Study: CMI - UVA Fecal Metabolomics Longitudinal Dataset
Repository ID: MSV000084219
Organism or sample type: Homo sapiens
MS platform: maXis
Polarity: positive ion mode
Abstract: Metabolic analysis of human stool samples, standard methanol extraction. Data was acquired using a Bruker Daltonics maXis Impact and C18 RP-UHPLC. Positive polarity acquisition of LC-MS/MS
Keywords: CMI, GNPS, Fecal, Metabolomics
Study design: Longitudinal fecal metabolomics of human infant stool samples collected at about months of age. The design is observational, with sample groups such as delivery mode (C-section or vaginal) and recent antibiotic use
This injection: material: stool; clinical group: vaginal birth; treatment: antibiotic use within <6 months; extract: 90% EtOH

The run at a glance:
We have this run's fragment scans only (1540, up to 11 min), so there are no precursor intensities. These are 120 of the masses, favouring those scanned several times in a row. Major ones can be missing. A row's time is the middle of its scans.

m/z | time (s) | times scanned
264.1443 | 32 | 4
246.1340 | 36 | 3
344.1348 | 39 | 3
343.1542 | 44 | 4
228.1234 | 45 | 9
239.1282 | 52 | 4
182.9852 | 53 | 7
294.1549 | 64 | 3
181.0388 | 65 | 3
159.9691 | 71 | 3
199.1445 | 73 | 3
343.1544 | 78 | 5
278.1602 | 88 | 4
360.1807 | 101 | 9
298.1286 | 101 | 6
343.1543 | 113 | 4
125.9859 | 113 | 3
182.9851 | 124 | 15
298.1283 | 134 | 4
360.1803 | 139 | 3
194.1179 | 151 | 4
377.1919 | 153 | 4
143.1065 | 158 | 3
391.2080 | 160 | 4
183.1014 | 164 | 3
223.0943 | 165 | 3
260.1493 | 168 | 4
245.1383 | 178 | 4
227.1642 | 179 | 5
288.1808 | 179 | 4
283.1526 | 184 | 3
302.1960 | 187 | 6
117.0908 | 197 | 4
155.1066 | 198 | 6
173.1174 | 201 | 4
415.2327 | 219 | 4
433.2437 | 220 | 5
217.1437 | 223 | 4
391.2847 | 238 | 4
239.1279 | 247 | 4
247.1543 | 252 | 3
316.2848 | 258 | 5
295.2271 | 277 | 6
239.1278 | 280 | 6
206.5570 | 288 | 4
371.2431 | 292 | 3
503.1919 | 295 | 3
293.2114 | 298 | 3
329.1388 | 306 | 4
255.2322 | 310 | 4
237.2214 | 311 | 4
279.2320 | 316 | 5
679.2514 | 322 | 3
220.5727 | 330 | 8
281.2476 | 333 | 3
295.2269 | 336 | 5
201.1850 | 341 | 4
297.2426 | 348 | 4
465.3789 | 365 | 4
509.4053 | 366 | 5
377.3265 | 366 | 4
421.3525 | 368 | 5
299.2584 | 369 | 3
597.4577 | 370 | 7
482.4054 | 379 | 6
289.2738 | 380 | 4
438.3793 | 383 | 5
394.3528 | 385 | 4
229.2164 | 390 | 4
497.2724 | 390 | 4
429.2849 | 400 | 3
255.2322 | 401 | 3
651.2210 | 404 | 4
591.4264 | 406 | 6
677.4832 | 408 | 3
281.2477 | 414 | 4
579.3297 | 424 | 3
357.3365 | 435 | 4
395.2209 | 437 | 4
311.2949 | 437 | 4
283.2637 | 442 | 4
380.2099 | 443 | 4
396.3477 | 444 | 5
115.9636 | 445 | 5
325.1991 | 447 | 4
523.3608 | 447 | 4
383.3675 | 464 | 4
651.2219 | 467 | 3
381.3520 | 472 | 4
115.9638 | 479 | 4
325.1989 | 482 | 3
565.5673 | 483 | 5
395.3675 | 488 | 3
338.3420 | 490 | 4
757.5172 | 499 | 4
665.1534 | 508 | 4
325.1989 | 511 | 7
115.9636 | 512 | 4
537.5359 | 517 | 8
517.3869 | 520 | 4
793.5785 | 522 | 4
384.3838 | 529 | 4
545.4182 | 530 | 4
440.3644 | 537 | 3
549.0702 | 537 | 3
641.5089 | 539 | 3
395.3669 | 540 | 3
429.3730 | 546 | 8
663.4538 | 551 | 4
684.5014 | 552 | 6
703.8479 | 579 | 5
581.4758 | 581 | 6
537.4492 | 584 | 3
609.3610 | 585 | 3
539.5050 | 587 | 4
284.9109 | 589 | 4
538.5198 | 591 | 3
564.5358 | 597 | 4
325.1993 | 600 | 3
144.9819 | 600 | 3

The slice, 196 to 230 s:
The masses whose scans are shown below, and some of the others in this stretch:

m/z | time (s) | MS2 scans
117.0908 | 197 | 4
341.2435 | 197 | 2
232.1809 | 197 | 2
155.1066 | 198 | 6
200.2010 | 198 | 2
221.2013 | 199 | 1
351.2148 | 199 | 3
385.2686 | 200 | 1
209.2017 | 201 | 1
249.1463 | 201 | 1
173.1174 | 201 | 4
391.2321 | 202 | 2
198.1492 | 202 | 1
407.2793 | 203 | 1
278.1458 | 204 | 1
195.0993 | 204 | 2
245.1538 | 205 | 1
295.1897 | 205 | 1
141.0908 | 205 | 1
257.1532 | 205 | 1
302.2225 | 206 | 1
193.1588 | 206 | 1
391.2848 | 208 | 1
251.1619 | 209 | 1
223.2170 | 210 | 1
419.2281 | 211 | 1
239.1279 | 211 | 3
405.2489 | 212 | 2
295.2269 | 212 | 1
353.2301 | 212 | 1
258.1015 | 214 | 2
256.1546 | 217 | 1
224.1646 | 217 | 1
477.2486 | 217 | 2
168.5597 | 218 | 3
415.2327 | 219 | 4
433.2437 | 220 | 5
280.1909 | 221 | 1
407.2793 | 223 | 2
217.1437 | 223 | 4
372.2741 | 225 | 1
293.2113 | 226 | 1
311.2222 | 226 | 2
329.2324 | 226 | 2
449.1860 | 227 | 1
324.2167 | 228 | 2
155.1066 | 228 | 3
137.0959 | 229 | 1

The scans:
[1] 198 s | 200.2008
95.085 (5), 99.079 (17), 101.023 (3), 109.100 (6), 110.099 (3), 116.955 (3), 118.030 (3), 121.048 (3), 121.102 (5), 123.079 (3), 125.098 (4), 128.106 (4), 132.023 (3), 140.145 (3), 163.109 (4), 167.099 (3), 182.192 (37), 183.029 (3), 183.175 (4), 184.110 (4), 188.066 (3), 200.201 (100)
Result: The ion is C12H26NO+.

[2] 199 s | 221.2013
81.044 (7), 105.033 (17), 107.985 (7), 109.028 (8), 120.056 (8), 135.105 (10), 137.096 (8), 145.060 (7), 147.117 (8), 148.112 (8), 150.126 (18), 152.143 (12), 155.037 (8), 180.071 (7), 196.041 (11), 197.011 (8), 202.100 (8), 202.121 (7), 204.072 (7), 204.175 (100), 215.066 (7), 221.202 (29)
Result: Likely formula C14H24N2 ([M+H]+, ion C14H25N2+).
Peak formulas, by exact mass:
  81.044 = C4H5N2+ loss of C10H20
  135.105 = C9H13N+•
  147.117 = C11H15+ loss of C3H10N2
  148.112 = C10H14N+ loss of C4H11N
  152.143 = C10H18N+ loss of C4H7N
  204.175 = C14H22N+ loss of NH3
  221.202 = C14H25N2+ (precursor)

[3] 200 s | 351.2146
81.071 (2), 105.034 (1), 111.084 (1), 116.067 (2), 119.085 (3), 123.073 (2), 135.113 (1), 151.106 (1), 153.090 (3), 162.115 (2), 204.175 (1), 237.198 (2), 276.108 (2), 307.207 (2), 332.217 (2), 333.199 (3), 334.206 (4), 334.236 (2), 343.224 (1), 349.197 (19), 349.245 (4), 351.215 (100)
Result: Best ion formula, uncertain: C18H32NaO5+. This scan alone may not settle the call.

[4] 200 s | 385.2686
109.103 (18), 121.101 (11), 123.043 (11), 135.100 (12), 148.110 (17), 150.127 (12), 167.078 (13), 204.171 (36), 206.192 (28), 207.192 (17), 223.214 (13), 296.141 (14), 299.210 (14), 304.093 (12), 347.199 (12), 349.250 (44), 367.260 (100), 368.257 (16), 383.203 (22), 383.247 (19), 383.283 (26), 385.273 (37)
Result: Best ion formula, uncertain: C20H37N2O5+. This scan alone may not settle the call.

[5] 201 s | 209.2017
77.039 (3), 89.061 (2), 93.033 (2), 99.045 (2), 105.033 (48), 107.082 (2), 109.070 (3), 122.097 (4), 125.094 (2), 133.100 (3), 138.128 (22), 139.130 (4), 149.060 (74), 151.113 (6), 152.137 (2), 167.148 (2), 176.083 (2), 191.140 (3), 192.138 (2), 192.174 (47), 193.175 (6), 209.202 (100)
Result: Best ion formula, uncertain: C13H25N2+. The call may need more than this one scan.

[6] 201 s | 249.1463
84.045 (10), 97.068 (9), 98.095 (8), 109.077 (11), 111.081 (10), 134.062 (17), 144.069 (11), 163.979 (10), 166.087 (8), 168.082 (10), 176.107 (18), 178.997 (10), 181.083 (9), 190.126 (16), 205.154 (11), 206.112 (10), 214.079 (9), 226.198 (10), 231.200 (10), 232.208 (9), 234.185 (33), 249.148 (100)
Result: Losses from the precursor: C5H8 to 181.083.

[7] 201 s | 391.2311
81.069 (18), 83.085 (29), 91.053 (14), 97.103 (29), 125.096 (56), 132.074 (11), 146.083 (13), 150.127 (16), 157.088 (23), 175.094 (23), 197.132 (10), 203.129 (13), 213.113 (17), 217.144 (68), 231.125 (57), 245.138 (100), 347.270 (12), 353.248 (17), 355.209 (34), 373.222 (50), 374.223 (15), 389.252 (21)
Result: Losses from the precursor: 2 H2O to 355.209. By mass alone: 125.096 C8H13O+.

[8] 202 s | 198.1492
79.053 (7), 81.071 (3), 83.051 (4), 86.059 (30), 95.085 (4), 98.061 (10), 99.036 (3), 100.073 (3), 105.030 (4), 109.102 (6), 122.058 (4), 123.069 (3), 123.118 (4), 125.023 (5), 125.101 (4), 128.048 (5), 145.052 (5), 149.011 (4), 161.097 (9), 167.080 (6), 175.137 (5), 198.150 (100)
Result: The ion is C11H20NO2+. This scan alone may not settle the call.

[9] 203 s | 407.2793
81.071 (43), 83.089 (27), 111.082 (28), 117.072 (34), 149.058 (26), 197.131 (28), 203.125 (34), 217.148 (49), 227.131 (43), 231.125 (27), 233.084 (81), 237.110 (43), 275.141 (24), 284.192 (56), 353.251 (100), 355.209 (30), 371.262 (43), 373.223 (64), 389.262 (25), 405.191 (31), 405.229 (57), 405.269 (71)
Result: Best ion formula, uncertain: C24H39O5+. Some main peaks are unassigned, so the spectrum may be mixed.

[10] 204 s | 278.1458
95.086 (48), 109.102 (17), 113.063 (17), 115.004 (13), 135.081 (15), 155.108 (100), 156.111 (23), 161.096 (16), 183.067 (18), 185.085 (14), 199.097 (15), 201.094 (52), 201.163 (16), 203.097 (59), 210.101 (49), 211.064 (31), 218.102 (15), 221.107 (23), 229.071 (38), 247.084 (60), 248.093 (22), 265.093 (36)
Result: By mass alone: 135.081 C9H11O+.

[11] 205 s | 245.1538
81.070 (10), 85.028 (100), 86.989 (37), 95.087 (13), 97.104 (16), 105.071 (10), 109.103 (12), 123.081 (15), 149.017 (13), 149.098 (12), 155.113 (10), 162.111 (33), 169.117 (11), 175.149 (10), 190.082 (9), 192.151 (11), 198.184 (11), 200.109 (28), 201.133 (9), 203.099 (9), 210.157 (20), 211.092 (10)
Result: Best ion formula, uncertain: C16H21O2+.

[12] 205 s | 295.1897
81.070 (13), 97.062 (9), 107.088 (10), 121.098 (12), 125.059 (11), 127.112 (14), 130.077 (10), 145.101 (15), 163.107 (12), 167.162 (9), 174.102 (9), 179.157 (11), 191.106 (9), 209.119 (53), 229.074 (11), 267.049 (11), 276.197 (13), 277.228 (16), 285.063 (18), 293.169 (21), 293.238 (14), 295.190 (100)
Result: Best ion formula, uncertain: C17H27O4+. This scan alone may not settle the call.

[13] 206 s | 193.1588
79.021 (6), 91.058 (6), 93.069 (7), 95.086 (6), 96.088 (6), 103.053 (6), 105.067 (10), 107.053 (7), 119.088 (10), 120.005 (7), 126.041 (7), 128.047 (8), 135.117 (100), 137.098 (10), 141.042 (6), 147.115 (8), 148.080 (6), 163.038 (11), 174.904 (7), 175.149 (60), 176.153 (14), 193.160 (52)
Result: Losses from the precursor: H2O to 175.149.

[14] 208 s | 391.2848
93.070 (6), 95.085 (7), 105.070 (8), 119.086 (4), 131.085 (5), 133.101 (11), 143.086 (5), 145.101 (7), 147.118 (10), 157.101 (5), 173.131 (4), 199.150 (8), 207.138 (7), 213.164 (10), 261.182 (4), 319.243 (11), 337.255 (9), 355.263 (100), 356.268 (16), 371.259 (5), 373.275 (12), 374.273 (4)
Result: [M+H-H2O]+ of C24H40O5; probably cholic acid, CC(CCC(=O)O)C1CCC2C3C(O)CC4CC(O)CCC4(C)C3CC(O)C12C or a near isomer. Likely class: Steroids and steroid derivatives.
Peak formulas, by exact mass:
  93.070 = C7H9+
  95.085 = C7H11+
  105.070 = C8H9+
  131.085 = C10H11+
  133.101 = C10H13+
  143.086 = C11H11+
  145.101 = C11H13+
  157.101 = C12H13+
  207.138 = C13H19O2+ loss of C11H20O2
  213.164 = C16H21+ loss of C8H18O4
  355.263 = C24H35O2+ loss of 2 H2O
Possible structures (probability):
  35% cholic acid, CC(CCC(=O)O)C1CCC2C3C(O)CC4CC(O)CCC4(C)C3CC(O)C12C as [M+H-H2O]+
  4% CC(CCC(=O)O)C1CCC2C3CCC4CC(O)CCC4(C)C34OC4CC12C as [M+H]+
  4% 3beta-Hydroxy-11-oxo-5beta-cholan-24-oic Acid, CC(CCC(=O)O)C1CCC2C3CCC4CC(O)CCC4(C)C3C(=O)CC12C as [M+H]+
  4% CC(CCC(=O)O)C1CCC2C3C(O)CC4CC(O)CCC4(C)C3C(O)CC12C as [M+H-H2O]+
  4% 3alpha,12alpha,15alpha-Trihydroxy-5beta-cholan-24-oic Acid, CC(CCC(=O)O)C1CC(O)C2C3CCC4CC(O)CCC4(C)C3CC(O)C12C as [M+H-H2O]+
  49% none of these

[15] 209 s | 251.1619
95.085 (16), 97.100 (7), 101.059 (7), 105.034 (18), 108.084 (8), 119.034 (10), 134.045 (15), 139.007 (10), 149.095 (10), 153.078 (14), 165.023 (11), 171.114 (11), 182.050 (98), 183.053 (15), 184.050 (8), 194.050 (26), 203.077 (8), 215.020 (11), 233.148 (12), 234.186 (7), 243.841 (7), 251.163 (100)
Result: By mass alone: 119.034 C4H7O4+, 95.085 C7H11+.

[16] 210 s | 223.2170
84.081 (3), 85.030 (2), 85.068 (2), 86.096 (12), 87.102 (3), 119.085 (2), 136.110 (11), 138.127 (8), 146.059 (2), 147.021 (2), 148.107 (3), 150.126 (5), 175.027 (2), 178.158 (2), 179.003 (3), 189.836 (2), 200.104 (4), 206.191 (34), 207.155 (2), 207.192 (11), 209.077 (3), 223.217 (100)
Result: Likely formula C14H26N2 ([M+H]+, ion C14H27N2+).

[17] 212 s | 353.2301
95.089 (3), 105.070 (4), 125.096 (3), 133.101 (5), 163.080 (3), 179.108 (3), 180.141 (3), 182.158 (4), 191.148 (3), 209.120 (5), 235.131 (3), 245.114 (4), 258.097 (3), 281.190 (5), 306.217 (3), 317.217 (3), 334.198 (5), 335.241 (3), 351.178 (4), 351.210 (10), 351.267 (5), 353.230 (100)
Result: Best ion formula, uncertain: C18H34NaO5+. The call may need more than this one scan.

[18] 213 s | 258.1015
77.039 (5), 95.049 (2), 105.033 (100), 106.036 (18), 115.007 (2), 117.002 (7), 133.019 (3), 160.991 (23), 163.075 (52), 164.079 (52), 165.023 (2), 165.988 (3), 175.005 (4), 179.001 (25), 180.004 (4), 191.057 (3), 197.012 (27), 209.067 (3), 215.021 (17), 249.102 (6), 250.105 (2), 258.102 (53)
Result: Reads as calcium adduct ion (CaC10H20NO4+).

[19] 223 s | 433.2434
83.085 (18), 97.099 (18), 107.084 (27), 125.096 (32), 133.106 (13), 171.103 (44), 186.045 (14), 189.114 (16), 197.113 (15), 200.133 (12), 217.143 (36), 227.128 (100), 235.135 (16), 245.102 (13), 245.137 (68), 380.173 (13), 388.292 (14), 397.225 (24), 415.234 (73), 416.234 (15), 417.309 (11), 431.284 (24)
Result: Best ion formula, uncertain: C21H37O9+.

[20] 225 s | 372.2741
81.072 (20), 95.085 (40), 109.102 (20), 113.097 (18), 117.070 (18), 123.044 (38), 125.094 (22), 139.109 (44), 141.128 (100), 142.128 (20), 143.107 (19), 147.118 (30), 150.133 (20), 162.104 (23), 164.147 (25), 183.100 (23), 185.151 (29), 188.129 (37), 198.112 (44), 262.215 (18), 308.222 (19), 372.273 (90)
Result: By mass alone: 141.128 C9H17O+, 123.044 C7H7O2+, 95.085 C7H11+.

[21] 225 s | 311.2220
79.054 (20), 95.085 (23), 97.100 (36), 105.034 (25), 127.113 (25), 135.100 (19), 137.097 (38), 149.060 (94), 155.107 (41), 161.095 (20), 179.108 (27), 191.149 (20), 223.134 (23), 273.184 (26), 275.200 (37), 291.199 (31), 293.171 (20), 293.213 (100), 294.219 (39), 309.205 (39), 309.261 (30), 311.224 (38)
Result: Best ion formula, uncertain: C18H31O4+.

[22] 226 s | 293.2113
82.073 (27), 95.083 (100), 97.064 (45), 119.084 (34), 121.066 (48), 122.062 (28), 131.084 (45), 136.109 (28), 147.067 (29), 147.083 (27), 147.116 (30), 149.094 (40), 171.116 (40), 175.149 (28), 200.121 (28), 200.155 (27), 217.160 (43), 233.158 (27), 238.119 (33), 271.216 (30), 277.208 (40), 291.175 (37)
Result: By mass alone: 147.116 C11H15+, 97.064 C6H9O+.

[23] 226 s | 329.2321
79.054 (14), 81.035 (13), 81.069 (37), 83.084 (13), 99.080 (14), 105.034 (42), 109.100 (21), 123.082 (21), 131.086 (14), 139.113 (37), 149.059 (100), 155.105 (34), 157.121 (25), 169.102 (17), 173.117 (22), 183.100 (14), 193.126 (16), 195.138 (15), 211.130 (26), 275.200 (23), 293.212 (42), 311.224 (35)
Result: The ion is C18H33O5+.

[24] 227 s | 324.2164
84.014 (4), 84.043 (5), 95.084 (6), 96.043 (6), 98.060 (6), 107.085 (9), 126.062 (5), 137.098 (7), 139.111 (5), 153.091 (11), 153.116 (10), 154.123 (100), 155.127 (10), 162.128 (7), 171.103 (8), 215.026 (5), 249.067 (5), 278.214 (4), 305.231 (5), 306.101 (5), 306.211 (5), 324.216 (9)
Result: Best ion formula, uncertain: C18H30NO4+. This scan alone may not settle the call.
Peak formulas, by exact mass:
  84.043 = C4H6NO+
  98.060 = C5H8NO+
  107.085 = C8H11+
  139.111 = C9H15O+ loss of C9H15NO3
  153.091 = C9H13O2+ loss of C9H17NO2
  154.123 = C9H16NO+ loss of C9H14O3
  162.128 = C11H16N+ loss of C7H14O4
  324.216 = C18H30NO4+ (precursor)

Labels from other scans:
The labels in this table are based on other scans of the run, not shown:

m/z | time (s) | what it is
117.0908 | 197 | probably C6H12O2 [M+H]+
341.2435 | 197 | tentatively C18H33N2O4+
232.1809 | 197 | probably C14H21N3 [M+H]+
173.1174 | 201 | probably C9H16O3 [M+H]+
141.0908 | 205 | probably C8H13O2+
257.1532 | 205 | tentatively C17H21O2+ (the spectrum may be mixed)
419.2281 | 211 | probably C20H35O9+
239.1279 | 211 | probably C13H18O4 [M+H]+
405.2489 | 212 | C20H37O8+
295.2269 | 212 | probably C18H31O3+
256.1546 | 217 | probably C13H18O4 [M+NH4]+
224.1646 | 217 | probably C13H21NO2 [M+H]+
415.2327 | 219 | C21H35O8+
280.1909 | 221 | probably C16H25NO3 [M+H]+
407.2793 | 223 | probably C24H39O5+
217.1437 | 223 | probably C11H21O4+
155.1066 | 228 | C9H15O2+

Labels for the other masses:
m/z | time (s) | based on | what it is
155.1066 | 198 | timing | probably [M+H-H2O]+ of the molecule that gives 173.1174 (C9H16O3)
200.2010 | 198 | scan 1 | probably C12H26NO+
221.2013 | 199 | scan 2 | probably C14H24N2 [M+H]+
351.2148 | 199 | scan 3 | tentatively C18H32NaO5+
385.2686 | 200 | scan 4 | tentatively C20H37N2O5+
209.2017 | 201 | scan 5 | tentatively C13H25N2+
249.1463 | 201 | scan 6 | unlabelled
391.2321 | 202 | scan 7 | unlabelled
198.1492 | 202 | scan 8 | probably C11H20NO2+
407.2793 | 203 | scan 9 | tentatively C24H39O5+ (the spectrum may be mixed)
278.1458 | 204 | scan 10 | unlabelled
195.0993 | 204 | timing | probably [M+Na]+ of the molecule that gives 173.1174 (C9H16O3)
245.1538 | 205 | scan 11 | tentatively C16H21O2+
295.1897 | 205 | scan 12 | tentatively C17H27O4+
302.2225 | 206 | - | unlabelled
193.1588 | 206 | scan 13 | unlabelled
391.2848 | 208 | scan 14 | likely cholic acid or an isomer, C24H40O5 [M+H-H2O]+
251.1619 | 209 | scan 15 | unlabelled
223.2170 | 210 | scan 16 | probably C14H26N2 [M+H]+
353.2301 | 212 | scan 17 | tentatively C18H34NaO5+
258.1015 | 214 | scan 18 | probably a calcium adduct ion
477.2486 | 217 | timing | probably [2M+H]+ of the molecule that gives 256.1546 (C13H18O4)
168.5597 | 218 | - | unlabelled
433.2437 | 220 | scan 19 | tentatively C21H37O9+
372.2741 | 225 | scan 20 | unlabelled
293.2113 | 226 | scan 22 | unlabelled
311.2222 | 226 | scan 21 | tentatively C18H31O4+
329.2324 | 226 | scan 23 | probably C18H33O5+
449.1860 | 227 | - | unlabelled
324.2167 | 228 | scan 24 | tentatively C18H30NO4+
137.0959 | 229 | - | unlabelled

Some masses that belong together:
- At 201 s, 3 masses probably come from one molecule, C9H16O3: 173.1174 [M+H]+, 195.0993 [M+Na]+ and 155.1066 [M+H-H2O]+.
- At 217 s, 2 masses probably come from one molecule, C13H18O4: 256.1546 [M+NH4]+ and 477.2486 [2M+H]+.